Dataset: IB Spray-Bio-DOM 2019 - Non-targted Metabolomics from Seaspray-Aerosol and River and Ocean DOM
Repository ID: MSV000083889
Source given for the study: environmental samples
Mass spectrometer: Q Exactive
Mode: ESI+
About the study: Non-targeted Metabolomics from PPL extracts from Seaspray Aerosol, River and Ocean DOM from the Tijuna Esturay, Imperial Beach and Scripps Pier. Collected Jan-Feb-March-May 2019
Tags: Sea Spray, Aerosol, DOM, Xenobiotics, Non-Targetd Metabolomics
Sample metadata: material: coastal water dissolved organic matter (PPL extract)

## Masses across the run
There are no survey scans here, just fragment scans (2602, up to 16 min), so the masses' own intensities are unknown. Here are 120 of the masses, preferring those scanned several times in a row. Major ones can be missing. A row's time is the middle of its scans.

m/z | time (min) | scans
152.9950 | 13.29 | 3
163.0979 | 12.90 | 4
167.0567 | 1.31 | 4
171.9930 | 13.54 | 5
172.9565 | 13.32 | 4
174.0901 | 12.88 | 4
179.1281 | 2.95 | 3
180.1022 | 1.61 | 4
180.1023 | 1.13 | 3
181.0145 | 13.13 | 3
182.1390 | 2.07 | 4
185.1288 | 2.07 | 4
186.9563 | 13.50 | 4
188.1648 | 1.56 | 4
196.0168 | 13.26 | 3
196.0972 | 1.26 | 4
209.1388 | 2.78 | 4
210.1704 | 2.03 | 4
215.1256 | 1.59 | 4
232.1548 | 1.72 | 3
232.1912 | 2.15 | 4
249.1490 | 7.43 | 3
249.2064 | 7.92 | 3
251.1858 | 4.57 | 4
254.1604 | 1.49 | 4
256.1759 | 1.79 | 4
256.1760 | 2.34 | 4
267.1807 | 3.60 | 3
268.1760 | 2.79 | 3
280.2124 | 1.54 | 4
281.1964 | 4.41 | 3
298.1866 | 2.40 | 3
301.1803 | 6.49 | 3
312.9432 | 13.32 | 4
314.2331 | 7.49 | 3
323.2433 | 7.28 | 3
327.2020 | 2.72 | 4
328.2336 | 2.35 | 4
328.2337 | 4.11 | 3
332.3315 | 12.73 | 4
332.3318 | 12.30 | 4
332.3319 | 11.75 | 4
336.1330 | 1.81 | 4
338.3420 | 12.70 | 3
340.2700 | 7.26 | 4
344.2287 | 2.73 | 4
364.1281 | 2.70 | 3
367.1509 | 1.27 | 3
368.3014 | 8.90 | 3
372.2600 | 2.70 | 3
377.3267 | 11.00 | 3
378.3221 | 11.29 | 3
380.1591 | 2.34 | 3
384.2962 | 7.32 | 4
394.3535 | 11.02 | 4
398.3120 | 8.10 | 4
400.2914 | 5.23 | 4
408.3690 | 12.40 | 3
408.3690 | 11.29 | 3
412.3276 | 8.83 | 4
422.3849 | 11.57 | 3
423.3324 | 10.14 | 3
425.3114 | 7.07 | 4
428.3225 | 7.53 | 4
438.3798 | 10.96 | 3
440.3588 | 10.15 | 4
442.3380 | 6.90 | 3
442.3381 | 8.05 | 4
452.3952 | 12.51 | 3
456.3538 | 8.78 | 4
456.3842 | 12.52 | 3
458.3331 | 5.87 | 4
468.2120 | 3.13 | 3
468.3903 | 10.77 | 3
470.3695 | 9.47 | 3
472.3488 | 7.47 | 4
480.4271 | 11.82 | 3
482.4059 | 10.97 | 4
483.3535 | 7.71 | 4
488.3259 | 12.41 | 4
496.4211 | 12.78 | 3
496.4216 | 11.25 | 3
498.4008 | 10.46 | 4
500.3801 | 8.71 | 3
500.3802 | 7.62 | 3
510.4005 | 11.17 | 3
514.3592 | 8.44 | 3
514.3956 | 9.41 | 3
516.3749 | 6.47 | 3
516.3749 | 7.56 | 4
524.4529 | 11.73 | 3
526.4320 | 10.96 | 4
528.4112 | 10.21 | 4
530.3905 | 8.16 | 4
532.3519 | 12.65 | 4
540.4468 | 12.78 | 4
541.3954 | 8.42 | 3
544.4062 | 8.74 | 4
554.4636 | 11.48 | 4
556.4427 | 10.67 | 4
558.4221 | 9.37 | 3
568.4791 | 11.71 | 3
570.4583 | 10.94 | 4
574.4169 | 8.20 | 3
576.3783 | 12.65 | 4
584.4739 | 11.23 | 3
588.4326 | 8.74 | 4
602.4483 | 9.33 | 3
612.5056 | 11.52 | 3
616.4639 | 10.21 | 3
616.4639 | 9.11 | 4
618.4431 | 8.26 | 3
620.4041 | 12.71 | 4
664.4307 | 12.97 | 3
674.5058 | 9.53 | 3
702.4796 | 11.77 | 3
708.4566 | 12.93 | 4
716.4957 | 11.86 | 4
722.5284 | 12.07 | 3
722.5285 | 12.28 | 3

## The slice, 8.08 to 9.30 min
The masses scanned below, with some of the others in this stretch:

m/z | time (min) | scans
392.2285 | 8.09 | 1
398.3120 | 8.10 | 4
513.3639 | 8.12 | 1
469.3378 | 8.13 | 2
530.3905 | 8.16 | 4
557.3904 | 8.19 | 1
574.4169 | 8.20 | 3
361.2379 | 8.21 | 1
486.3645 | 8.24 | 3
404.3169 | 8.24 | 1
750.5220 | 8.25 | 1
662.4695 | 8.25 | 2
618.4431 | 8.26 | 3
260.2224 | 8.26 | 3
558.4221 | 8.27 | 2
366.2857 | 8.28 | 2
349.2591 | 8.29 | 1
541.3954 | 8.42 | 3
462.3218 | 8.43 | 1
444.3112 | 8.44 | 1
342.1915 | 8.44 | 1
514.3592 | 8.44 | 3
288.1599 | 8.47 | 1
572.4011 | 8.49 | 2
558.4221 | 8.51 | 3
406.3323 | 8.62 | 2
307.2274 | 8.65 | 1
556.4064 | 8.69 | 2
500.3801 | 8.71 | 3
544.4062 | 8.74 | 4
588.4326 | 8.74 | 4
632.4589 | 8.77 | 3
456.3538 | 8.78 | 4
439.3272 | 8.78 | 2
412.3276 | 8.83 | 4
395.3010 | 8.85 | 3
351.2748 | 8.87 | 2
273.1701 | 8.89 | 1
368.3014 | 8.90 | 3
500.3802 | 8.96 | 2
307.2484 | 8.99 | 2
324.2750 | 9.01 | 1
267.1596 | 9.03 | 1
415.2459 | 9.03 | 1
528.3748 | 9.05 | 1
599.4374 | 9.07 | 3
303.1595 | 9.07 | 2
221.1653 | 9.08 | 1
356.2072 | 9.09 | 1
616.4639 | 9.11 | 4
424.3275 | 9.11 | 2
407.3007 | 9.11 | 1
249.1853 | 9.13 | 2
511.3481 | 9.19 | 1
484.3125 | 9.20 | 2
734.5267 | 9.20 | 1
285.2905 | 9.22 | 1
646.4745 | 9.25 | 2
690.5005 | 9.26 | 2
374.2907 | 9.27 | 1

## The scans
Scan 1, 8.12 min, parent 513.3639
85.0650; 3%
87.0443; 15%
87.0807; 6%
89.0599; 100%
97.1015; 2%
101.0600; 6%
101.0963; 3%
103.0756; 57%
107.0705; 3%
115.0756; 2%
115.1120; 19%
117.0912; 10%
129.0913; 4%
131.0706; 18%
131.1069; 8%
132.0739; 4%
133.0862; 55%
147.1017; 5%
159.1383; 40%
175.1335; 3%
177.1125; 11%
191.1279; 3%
Composition C25H53O10+; not identified further. Class: Organooxygen compounds.
Peak assignments: 177.1125 = C8H17O4+; 159.1383 = C9H19O2+; 147.1017 = C7H15O3+; 131.1069 = C7H15O2+; 131.0706 = C6H11O3+; 117.0912 = C6H13O2+; 115.1120 = C7H15O+; 103.0756 = C5H11O2+; 101.0600 = C5H9O2+; 89.0599 = C4H9O2+; 87.0807 = C5H11O+; 87.0443 = C4H7O2+

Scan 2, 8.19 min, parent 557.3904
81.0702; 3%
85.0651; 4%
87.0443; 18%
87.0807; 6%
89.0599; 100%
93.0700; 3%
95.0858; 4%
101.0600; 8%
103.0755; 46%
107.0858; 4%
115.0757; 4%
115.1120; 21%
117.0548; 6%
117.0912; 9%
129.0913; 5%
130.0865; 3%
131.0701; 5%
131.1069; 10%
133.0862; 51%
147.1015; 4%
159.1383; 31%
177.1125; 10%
Composition C27H57O11+; not identified further. Class: Organooxygen compounds.
Peak assignments: 177.1125 = C8H17O4+; 159.1383 = C9H19O2+; 147.1015 = C7H15O3+; 131.1069 = C7H15O2+; 131.0701 = C6H11O3+; 129.0913 = C7H13O2+; 117.0912 = C6H13O2+; 117.0548 = C5H9O3+; 115.1120 = C7H15O+; 107.0858 = C8H11+; 103.0755 = C5H11O2+; 101.0600 = C5H9O2+; 89.0599 = C4H9O2+; 87.0807 = C5H11O+; 87.0443 = C4H7O2+; 85.0651 = C5H9O+

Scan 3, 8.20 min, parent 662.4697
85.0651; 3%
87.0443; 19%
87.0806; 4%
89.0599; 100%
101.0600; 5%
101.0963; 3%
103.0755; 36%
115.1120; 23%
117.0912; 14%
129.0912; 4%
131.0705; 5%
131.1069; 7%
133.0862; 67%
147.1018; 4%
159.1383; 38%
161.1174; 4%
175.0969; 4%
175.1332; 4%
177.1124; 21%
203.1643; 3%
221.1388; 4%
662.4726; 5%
C31H68NO13+; most likely C31H64O13 as [M+NH4]+. No structure assigned. Class: Organooxygen compounds.
Peak assignments: 662.4726 = C31H68NO13+ (precursor); 221.1388 = C10H21O5+; 177.1124 = C8H17O4+; 159.1383 = C9H19O2+; 131.1069 = C7H15O2+; 131.0705 = C6H11O3+; 129.0912 = C7H13O2+; 117.0912 = C6H13O2+; 115.1120 = C7H15O+; 103.0755 = C5H11O2+; 101.0600 = C5H9O2+; 89.0599 = C4H9O2+; 87.0443 = C4H7O2+

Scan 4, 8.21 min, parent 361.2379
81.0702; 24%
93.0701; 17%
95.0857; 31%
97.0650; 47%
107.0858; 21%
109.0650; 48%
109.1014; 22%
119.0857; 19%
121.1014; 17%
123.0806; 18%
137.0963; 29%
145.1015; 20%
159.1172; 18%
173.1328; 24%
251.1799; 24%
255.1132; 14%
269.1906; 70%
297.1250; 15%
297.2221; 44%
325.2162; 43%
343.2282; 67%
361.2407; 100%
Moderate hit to Resocortol, CCC(=O)C1(O)CCC2C3CC=C4CC(=O)CCC4(C)C3C(O)CC21C; C22H32O4 as [M+H]+. The formula is firmer than the structure. Class: Lipids and lipid-like molecules > Steroids and steroid derivatives.
Peak assignments: 361.2407 = C22H33O4+ (precursor); 343.2282 = C22H31O3+; 325.2162 = C22H29O2+; 297.2221 = C21H29O+; 269.1906 = C19H25O+; 251.1799 = C19H23+; 173.1328 = C13H17+; 159.1172 = C12H15+; 145.1015 = C11H13+; 123.0806 = C8H11O+; 119.0857 = C9H11+; 109.0650 = C7H9O+; 107.0858 = C8H11+; 97.0650 = C6H9O+; 95.0857 = C7H11+; 93.0701 = C7H9+; 81.0702 = C6H9+

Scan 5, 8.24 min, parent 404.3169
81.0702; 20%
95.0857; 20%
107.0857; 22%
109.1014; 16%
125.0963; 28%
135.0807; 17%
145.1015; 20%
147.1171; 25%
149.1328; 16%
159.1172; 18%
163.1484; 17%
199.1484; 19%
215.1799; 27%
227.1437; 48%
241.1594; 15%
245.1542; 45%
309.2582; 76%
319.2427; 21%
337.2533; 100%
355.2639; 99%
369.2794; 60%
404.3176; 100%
Composition C25H42NO3+; not identified further. Class: Steroids and steroid derivatives.
Peak assignments: 404.3176 = C25H42NO3+ (precursor); 369.2794 = C25H37O2+; 355.2639 = C24H35O2+; 337.2533 = C24H33O+; 319.2427 = C24H31+; 309.2582 = C23H33+; 245.1542 = C16H21O2+; 215.1799 = C16H23+; 199.1484 = C15H19+; 163.1484 = C12H19+; 159.1172 = C12H15+; 149.1328 = C11H17+; 147.1171 = C11H15+; 145.1015 = C11H13+; 135.0807 = C9H11O+; 125.0963 = C8H13O+; 109.1014 = C8H13+; 107.0857 = C8H11+; 95.0857 = C7H11+; 81.0702 = C6H9+

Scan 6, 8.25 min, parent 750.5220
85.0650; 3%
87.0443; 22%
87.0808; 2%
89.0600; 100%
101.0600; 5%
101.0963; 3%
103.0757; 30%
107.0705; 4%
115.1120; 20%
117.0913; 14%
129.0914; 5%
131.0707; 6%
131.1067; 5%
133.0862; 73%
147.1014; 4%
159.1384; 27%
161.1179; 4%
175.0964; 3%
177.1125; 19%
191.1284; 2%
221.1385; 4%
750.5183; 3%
By mass alone: 159.1384 C9H19O2+, 131.0707 C6H11O3+, 129.0914 C7H13O2+, 117.0913 C6H13O2+, 115.1120 C7H15O+, 103.0757 C5H11O2+, 89.0600 C4H9O2+, 87.0443 C4H7O2+. Possible markers: 89.0600 (polyethylene glycol unit). Formula: undetermined. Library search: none.

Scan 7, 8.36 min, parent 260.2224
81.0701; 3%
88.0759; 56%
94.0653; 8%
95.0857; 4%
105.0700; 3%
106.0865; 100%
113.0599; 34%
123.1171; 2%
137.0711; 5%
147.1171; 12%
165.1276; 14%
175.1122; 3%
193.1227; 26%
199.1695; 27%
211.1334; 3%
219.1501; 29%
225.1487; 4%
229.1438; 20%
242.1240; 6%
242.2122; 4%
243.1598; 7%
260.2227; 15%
C14H30NO3+; most likely C14H29NO3 as [M+H]+. No structure assigned. Class: Fatty Acyls.
Chance of each structure for C14H29NO3 [M+H]+: N,N-bis(2-hydroxyethyl)decanamide, CCCCCCCCCC(=O)N(CCO)CCO: 43%; none of these: 57%
Peak assignments: 260.2227 = C14H30NO3+ (precursor); 199.1695 = C12H23O2+; 165.1276 = C11H17O+; 147.1171 = C11H15+; 113.0599 = C6H9O2+; 106.0865 = C4H12NO2+; 94.0653 = C6H8N+; 88.0759 = C4H10NO+

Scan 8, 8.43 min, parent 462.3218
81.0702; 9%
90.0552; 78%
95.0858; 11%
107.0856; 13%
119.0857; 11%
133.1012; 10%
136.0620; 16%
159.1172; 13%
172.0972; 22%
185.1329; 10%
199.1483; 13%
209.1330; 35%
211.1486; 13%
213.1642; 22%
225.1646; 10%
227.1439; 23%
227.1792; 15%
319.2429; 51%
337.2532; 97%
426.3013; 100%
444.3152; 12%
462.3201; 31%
Neutral formula C27H45NO6 ([M+H-H2O]+); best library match Ala-CA, SMILES CC(NC(=O)CCC(C)C1CCC2C3C(O)CC4CC(O)CCC4(C)C3CC(O)C12C)C(=O)O. No standard was run, so an isomer is possible.
Peak assignments: 462.3201 = C27H44NO5+ (precursor); 426.3013 = C27H40NO3+; 337.2532 = C24H33O+; 319.2429 = C24H31+; 227.1792 = C17H23+; 227.1439 = C16H19O+; 225.1646 = C17H21+; 213.1642 = C16H21+; 211.1486 = C16H19+; 209.1330 = C16H17+; 199.1483 = C15H19+; 185.1329 = C14H17+; 172.0972 = C8H14NO3+; 159.1172 = C12H15+; 119.0857 = C9H11+; 107.0856 = C8H11+; 90.0552 = C3H8NO2+; 81.0702 = C6H9+

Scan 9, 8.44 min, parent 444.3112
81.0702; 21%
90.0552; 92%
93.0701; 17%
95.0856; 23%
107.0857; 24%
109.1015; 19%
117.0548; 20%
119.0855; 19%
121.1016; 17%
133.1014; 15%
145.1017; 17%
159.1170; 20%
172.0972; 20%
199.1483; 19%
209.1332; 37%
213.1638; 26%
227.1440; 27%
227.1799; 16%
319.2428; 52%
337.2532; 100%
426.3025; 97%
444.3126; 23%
Appears at about the same time as scan 8, and the two masses fit one molecule, C27H45NO6, as [M+H-H2O]+ there and [M+H-2H2O]+ here. So this ion is probably C27H42NO4+.
Chance of each structure for C27H45NO6 [M+H-2H2O]+: Ala-aMCA, CC(NC(=O)CCC(C)C1CCC2C3C(O)C(O)C4CC(O)CCC4(C)C3CCC12C)C(=O)O (in silico): 22%; none of these: 78%
Peak assignments: 444.3126 = C27H42NO4+ (precursor); 337.2532 = C24H33O+; 319.2428 = C24H31+; 227.1799 = C17H23+; 227.1440 = C16H19O+; 213.1638 = C16H21+; 209.1332 = C16H17+; 199.1483 = C15H19+; 172.0972 = C8H14NO3+; 159.1170 = C12H15+; 145.1017 = C11H13+; 121.1016 = C9H13+; 119.0855 = C9H11+; 117.0548 = C5H9O3+; 109.1015 = C8H13+; 107.0857 = C8H11+; 95.0856 = C7H11+; 93.0701 = C7H9+; 90.0552 = C3H8NO2+; 81.0702 = C6H9+

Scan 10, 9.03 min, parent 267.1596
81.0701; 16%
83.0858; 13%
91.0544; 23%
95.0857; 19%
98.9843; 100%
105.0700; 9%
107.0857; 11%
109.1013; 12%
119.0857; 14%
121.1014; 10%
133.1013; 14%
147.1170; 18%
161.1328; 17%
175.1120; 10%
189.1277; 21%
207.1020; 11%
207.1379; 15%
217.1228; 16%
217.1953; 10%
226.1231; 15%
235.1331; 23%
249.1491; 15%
Composition C15H23O4+; not identified further.
Peak assignments: 249.1491 = C15H21O3+; 235.1331 = C14H19O3+; 217.1228 = C14H17O2+; 207.1379 = C13H19O2+; 207.1020 = C12H15O3+; 189.1277 = C13H17O+; 175.1120 = C12H15O+; 161.1328 = C12H17+; 147.1170 = C11H15+; 121.1014 = C9H13+; 119.0857 = C9H11+; 109.1013 = C8H13+; 107.0857 = C8H11+; 105.0700 = C8H9+; 95.0857 = C7H11+; 91.0544 = C7H7+; 83.0858 = C6H11+; 81.0701 = C6H9+

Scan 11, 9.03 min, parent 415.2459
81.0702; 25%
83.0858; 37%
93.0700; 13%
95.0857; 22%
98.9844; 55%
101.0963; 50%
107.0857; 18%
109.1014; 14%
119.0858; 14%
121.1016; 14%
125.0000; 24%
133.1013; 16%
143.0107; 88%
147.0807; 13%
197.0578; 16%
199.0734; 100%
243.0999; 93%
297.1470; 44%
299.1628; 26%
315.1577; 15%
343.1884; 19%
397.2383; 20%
[M+H]+ of C18H39O8P; best candidate, uncertain: bis(2-butoxyethyl) 2-(3-hydroxybutoxy)ethyl phosphate, CCCCOCCOP(=O)(OCCOCCCC)OCCOCCC(C)O. Class: Organic phosphoric acids and derivatives.
Chance of each structure for C18H39O8P [M+H]+: bis(2-butoxyethyl) 2-(3-hydroxybutoxy)ethyl phosphate, CCCCOCCOP(=O)(OCCOCCCC)OCCOCCC(C)O: 56%; bis(2-butoxyethyl) 2-(4-hydroxybutoxy)ethyl phosphate, CCCCOCCOP(=O)(OCCOCCCC)OCCOCCCCO: 10%; bis(2-butoxyethyl) 2-(1-hydroxybutoxy)ethyl phosphate, CCCCOCCOP(=O)(OCCOCCCC)OCCOC(O)CCC: 5%; bis(2-butoxyethyl) 2-(2-hydroxybutoxy)ethyl phosphate, CCCCOCCOP(=O)(OCCOCCCC)OCCOCC(O)CC (in silico): 4%; none of these: 25%
Peak assignments: 343.1884 = C14H32O7P+; 315.1577 = C12H28O7P+; 299.1628 = C12H28O6P+; 297.1470 = C12H26O6P+; 243.0999 = C8H20O6P+; 199.0734 = C6H16O5P+; 197.0578 = C6H14O5P+; 147.0807 = C10H11O+; 143.0107 = C2H8O5P+; 125.0000 = C2H6O4P+; 121.1016 = C9H13+; 119.0858 = C9H11+; 109.1014 = C8H13+; 107.0857 = C8H11+; 101.0963 = C6H13O+; 98.9844 = H4O4P+; 95.0857 = C7H11+; 93.0700 = C7H9+; 83.0858 = C6H11+; 81.0702 = C6H9+

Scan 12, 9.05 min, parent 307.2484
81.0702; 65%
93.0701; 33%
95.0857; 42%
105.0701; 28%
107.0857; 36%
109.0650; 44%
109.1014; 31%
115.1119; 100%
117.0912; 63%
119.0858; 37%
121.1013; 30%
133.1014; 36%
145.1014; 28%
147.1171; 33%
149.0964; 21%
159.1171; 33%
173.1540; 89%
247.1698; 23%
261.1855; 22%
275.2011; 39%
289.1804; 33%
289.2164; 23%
C16H35O5+; most likely C16H34O5 as [M+H]+. No structure assigned.
Peak assignments: 173.1540 = C10H21O2+; 159.1171 = C12H15+; 149.0964 = C10H13O+; 147.1171 = C11H15+; 145.1014 = C11H13+; 121.1013 = C9H13+; 119.0858 = C9H11+; 117.0912 = C6H13O2+; 115.1119 = C7H15O+; 109.1014 = C8H13+; 109.0650 = C7H9O+; 107.0857 = C8H11+; 105.0701 = C8H9+; 95.0857 = C7H11+; 93.0701 = C7H9+; 81.0702 = C6H9+

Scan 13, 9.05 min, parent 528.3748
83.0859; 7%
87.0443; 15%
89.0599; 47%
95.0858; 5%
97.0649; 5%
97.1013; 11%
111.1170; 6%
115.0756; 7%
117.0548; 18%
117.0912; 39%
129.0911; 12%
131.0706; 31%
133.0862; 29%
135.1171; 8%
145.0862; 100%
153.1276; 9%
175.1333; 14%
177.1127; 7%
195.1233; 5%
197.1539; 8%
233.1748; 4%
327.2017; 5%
C25H54NO10+; most likely C25H50O10 as [M+NH4]+. No structure assigned.
Peak assignments: 327.2017 = C14H31O8+; 233.1748 = C12H25O4+; 197.1539 = C12H21O2+; 195.1233 = C8H19O5+; 177.1127 = C8H17O4+; 175.1333 = C9H19O3+; 153.1276 = C10H17O+; 145.0862 = C7H13O3+; 135.1171 = C10H15+; 131.0706 = C6H11O3+; 129.0911 = C7H13O2+; 117.0912 = C6H13O2+; 117.0548 = C5H9O3+; 115.0756 = C6H11O2+; 111.1170 = C8H15+; 97.1013 = C7H13+; 97.0649 = C6H9O+; 95.0858 = C7H11+; 89.0599 = C4H9O2+; 87.0443 = C4H7O2+; 83.0859 = C6H11+

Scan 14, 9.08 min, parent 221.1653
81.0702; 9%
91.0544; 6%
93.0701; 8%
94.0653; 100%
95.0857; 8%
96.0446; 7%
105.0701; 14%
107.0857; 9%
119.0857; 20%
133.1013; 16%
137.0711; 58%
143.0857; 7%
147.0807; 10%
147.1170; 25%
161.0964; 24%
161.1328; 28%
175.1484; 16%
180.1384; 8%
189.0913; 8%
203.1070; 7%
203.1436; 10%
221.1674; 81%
Ranked ion formulas (unconfirmed): C13H21N2O+, score 0.77. The first would be C13H20N2O as [M+H]+. Under C13H21N2O+: assigned ions: 180.1384 C11H18NO+, 161.1328 C12H17+, 161.0964 C11H13O+, 147.1170 C11H15+, 147.0807 C10H11O+, 143.0857 C11H11+, 137.0711 C7H9N2O+, 119.0857 C9H11+, 107.0857 C8H11+, 105.0701 C8H9+, 96.0446 C5H6NO+, 95.0857 C7H11+, 94.0653 C6H8N+, 93.0701 C7H9+, 91.0544 C7H7+, 81.0702 C6H9+. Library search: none.

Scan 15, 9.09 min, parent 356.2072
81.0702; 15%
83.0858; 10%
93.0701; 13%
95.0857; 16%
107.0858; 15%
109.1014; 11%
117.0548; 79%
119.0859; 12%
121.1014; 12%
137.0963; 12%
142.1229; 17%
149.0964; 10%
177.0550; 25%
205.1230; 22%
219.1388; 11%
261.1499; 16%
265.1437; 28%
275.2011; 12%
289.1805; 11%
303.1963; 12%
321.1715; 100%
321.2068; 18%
C18H30NO6+; most likely C18H26O6 as [M+NH4]+. No structure assigned.
Peak assignments: 265.1437 = C15H21O4+; 261.1499 = C16H21O3+; 219.1388 = C14H19O2+; 205.1230 = C13H17O2+; 177.0550 = C10H9O3+; 149.0964 = C10H13O+; 137.0963 = C9H13O+; 121.1014 = C9H13+; 119.0859 = C9H11+; 117.0548 = C5H9O3+; 109.1014 = C8H13+; 107.0858 = C8H11+; 95.0857 = C7H11+; 93.0701 = C7H9+; 83.0858 = C6H11+; 81.0702 = C6H9+

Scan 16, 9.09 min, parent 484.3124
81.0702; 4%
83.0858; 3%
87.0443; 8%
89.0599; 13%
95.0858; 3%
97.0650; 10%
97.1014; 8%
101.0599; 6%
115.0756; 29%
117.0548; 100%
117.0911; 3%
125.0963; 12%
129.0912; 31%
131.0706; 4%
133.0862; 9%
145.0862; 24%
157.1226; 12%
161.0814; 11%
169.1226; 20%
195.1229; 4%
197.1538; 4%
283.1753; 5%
C22H46NO10+; most likely C22H42O10 as [M+NH4]+. No structure assigned.
Peak assignments: 283.1753 = C12H27O7+; 195.1229 = C8H19O5+; 169.1226 = C10H17O2+; 161.0814 = C7H13O4+; 157.1226 = C9H17O2+; 145.0862 = C7H13O3+; 131.0706 = C6H11O3+; 129.0912 = C7H13O2+; 125.0963 = C8H13O+; 117.0548 = C5H9O3+; 115.0756 = C6H11O2+; 101.0599 = C5H9O2+; 97.1014 = C7H13+; 97.0650 = C6H9O+; 89.0599 = C4H9O2+; 87.0443 = C4H7O2+

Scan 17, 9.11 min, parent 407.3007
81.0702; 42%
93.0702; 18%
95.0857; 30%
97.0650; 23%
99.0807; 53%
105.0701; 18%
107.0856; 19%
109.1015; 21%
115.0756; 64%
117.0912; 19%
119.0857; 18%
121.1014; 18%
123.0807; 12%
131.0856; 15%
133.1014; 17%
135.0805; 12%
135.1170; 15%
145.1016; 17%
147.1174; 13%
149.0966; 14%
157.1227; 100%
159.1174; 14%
C21H43O7+; most likely C21H42O7 as [M+H]+. No structure assigned.
Chance of each structure for C21H42O7 [M+H]+: C=CCOCC(C)OCC(C)OCC(C)OCC(C)OCC(C)OCC(C)O: 46%; none of these: 54%
Peak assignments: 159.1174 = C12H15+; 157.1227 = C9H17O2+; 149.0966 = C10H13O+; 147.1174 = C11H15+; 145.1016 = C11H13+; 135.1170 = C10H15+; 135.0805 = C9H11O+; 131.0856 = C10H11+; 123.0807 = C8H11O+; 121.1014 = C9H13+; 119.0857 = C9H11+; 117.0912 = C6H13O2+; 115.0756 = C6H11O2+; 109.1015 = C8H13+; 107.0856 = C8H11+; 105.0701 = C8H9+; 99.0807 = C6H11O+; 97.0650 = C6H9O+; 95.0857 = C7H11+; 93.0702 = C7H9+; 81.0702 = C6H9+

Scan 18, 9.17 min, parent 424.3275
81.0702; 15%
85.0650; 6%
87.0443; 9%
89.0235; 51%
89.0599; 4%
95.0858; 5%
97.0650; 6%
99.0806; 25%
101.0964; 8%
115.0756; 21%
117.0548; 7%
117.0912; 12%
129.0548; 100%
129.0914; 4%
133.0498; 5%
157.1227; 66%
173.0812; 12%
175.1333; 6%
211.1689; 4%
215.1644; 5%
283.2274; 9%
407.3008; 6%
Elutes with scan 17, and the two masses fit one molecule, C21H42O7, as [M+H]+ there and [M+NH4]+ here. The ion is then C21H46NO7+.
Chance of each structure for C21H42O7 [M+NH4]+: C=CCOCC(C)OCC(C)OCC(C)OCC(C)OCC(C)OCC(C)O: 41%; none of these: 59%
Peak assignments: 407.3008 = C21H43O7+; 215.1644 = C12H23O3+; 175.1333 = C9H19O3+; 173.0812 = C8H13O4+; 157.1227 = C9H17O2+; 133.0498 = C5H9O4+; 129.0914 = C7H13O2+; 129.0548 = C6H9O3+; 117.0912 = C6H13O2+; 117.0548 = C5H9O3+; 115.0756 = C6H11O2+; 101.0964 = C6H13O+; 99.0806 = C6H11O+; 97.0650 = C6H9O+; 95.0858 = C7H11+; 89.0599 = C4H9O2+; 89.0235 = C3H5O3+; 87.0443 = C4H7O2+; 85.0650 = C5H9O+; 81.0702 = C6H9+

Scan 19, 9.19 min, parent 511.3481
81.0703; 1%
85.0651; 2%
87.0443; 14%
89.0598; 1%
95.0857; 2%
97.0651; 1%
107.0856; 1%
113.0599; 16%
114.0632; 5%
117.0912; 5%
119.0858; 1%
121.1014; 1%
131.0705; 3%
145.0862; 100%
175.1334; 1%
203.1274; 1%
Best ion formula, uncertain: C25H51O10+. This ion alone may not settle the call.
Peak assignments: 145.0862 = C7H13O3+; 117.0912 = C6H13O2+; 113.0599 = C6H9O2+; 87.0443 = C4H7O2+

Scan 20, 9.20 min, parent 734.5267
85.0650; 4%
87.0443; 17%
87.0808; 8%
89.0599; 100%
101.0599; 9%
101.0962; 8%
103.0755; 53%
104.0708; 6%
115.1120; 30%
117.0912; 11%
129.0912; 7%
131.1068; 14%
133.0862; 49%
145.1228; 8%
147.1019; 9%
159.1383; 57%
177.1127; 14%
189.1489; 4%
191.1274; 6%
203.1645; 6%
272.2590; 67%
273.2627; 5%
Best ion formula, uncertain: C35H76NO14+. Class: Organooxygen compounds.
Peak assignments: 272.2590 = C16H34NO2+; 203.1645 = C11H23O3+; 191.1274 = C9H19O4+; 189.1489 = C10H21O3+; 177.1127 = C8H17O4+; 159.1383 = C9H19O2+; 147.1019 = C7H15O3+; 145.1228 = C8H17O2+; 131.1068 = C7H15O2+; 129.0912 = C7H13O2+; 117.0912 = C6H13O2+; 115.1120 = C7H15O+; 103.0755 = C5H11O2+; 101.0962 = C6H13O+; 101.0599 = C5H9O2+; 89.0599 = C4H9O2+; 87.0808 = C5H11O+; 87.0443 = C4H7O2+; 85.0650 = C5H9O+

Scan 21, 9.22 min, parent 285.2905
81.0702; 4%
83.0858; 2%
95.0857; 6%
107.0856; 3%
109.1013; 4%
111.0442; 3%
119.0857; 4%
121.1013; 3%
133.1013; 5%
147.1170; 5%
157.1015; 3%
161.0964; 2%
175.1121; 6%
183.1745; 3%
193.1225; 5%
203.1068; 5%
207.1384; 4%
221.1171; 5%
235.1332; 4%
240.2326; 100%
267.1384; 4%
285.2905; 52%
[M+H]+ of C17H36N2O; probably N-[3-(Dimethylamino)propyl]dodecanamide, CCCCCCCCCCCC(=O)NCCCN(C)C or a near isomer.
Peak assignments: 285.2905 = C17H37N2O+ (precursor); 240.2326 = C15H30NO+; 147.1170 = C11H15+; 109.1013 = C8H13+; 95.0857 = C7H11+; 81.0702 = C6H9+

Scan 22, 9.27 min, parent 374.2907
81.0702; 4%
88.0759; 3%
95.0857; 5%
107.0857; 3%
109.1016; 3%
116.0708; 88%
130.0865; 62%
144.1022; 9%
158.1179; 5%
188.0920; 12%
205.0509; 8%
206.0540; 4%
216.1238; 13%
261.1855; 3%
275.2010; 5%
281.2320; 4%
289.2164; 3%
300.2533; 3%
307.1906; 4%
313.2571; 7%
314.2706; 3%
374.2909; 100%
C20H40NO5+; most likely C20H40NO5 as [M]+. No structure assigned. Class: Carboxylic acids and derivatives.
Peak assignments: 374.2909 = C20H40NO5+ (precursor); 275.2010 = C18H27O2+; 216.1238 = C10H18NO4+; 188.0920 = C8H14NO4+; 158.1179 = C8H16NO2+; 144.1022 = C7H14NO2+; 130.0865 = C6H12NO2+; 116.0708 = C5H10NO2+; 95.0857 = C7H11+; 81.0702 = C6H9+

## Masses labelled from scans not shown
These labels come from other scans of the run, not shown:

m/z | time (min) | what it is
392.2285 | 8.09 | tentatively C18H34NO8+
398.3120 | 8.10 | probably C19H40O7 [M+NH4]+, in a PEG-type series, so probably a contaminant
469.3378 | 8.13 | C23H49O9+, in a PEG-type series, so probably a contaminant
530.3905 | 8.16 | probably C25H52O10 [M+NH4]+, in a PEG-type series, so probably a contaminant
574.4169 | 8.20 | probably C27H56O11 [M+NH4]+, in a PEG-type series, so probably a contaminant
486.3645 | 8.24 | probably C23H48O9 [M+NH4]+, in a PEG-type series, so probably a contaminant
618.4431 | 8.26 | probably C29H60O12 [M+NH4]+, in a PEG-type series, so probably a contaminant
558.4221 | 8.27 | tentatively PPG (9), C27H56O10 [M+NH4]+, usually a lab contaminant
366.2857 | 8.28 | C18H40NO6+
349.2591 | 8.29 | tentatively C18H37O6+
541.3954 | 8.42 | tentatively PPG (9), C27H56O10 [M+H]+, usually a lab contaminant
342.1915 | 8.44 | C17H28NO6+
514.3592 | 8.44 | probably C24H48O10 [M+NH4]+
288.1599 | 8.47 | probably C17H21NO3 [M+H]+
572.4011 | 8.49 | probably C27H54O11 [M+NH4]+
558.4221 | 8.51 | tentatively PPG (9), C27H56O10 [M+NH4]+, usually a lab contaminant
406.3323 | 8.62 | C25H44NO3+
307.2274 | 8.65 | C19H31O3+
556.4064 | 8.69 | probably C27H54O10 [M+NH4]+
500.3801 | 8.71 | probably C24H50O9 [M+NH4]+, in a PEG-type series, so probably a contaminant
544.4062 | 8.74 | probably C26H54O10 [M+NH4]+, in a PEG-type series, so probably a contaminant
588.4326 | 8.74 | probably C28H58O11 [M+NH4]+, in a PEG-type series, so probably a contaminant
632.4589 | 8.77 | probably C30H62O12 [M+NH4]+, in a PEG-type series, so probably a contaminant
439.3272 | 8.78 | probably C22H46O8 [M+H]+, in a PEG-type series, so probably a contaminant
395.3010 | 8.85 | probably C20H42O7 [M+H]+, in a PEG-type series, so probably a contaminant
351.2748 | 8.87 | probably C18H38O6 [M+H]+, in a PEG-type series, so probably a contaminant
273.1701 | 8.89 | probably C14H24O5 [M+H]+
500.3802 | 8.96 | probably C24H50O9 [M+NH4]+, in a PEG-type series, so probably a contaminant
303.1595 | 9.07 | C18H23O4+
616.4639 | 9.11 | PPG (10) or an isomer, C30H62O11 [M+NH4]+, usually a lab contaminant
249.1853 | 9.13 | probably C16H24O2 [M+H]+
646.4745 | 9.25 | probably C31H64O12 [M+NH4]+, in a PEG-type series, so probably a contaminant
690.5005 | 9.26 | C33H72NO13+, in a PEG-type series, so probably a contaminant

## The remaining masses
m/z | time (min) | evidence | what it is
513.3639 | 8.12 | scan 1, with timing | probably [M+H]+ of the molecule that gives 530.3905 (C25H52O10), in a PEG-type series, so probably a contaminant
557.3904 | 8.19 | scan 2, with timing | probably [M+H]+ of the molecule that gives 574.4169 (C27H56O11), in a PEG-type series, so probably a contaminant
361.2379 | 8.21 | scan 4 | tentatively Resocortol or an isomer, C22H32O4 [M+H]+
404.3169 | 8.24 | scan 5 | C25H42NO3+
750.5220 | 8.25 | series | likely a PEG-type polymer or detergent, one of a series 44.026 Da apart in neutral mass
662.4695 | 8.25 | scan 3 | probably C31H64O13 [M+NH4]+, in a PEG-type series, so probably a contaminant
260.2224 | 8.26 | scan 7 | probably C14H29NO3 [M+H]+
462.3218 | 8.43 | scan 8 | putatively Ala-CA, C27H45NO6 [M+H-H2O]+
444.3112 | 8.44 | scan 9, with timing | probably [M+H-2H2O]+ of the molecule that gives 462.3218 (putatively Ala-CA)
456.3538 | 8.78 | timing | probably [M+NH4]+ of the molecule that gives 439.3272 (C22H46O8), in a PEG-type series, so probably a contaminant
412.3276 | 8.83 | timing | probably [M+NH4]+ of the molecule that gives 395.3010 (C20H42O7), in a PEG-type series, so probably a contaminant
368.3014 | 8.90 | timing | probably [M+NH4]+ of the molecule that gives 351.2748 (C18H38O6), in a PEG-type series, so probably a contaminant
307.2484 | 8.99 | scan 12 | probably C16H34O5 [M+H]+, in a PEG-type series, so probably a contaminant
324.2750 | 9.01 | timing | probably [M+NH4]+ of the molecule that gives 307.2484 (C16H34O5), in a PEG-type series, so probably a contaminant
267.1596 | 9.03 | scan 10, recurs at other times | C15H23O4+ (perhaps background, or a peak's tail)
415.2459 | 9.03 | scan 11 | tentatively bis(2-butoxyethyl) 2-(3-hydroxybutoxy)ethyl phosphate, C18H39O8P [M+H]+, usually a lab contaminant
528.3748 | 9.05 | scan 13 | probably C25H50O10 [M+NH4]+
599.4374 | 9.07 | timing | probably [M+H]+ of the molecule that gives 616.4639 (PPG (10) or an isomer), usually a lab contaminant
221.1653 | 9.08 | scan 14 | not assigned
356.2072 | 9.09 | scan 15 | probably C18H26O6 [M+NH4]+, in a PEG-type series, so probably a contaminant
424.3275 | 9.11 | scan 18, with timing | probably [M+NH4]+ of the molecule that gives 407.3007 (C21H42O7)
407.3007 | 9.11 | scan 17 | probably C21H42O7 [M+H]+
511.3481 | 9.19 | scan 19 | tentatively C25H51O10+
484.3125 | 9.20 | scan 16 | probably C22H42O10 [M+NH4]+
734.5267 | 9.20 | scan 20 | tentatively C35H76NO14+, in a PEG-type series, so probably a contaminant
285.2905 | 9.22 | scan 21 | likely N-[3-(Dimethylamino)propyl]dodecanamide or an isomer, C17H36N2O [M+H]+, usually a lab contaminant
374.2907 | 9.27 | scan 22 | probably C20H40NO5 [M]+

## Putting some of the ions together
- At 8.16 min, 2 masses probably come from one molecule, C25H52O10, in a PEG-type series, so probably a contaminant: 530.3905 [M+NH4]+ and 513.3639 [M+H]+.
- At 8.20 min, 2 masses probably come from one molecule, C27H56O11, in a PEG-type series, so probably a contaminant: 574.4169 [M+NH4]+ and 557.3904 [M+H]+.
- At 8.43 min, 2 masses probably come from one molecule, putatively Ala-CA (C27H45NO6): 462.3218 [M+H-H2O]+ and 444.3112 [M+H-2H2O]+.
- At 8.78 min, 2 masses probably come from one molecule, C22H46O8, in a PEG-type series, so probably a contaminant: 439.3272 [M+H]+ and 456.3538 [M+NH4]+.
- At 8.85 min, 2 masses probably come from one molecule, C20H42O7, in a PEG-type series, so probably a contaminant: 395.3010 [M+H]+ and 412.3276 [M+NH4]+.
- At 8.87 min, 2 masses probably come from one molecule, C18H38O6, in a PEG-type series, so probably a contaminant: 351.2748 [M+H]+ and 368.3014 [M+NH4]+.
- At 8.99 min, 2 masses probably come from one molecule, C16H34O5, in a PEG-type series, so probably a contaminant: 307.2484 [M+H]+ and 324.2750 [M+NH4]+.
- At 9.11 min, 2 masses probably come from one molecule, PPG (10) or an isomer (C30H62O11), usually a lab contaminant: 616.4639 [M+NH4]+ and 599.4374 [M+H]+.
- At 9.11 min, 2 masses probably come from one molecule, C21H42O7: 407.3007 [M+H]+ and 424.3275 [M+NH4]+.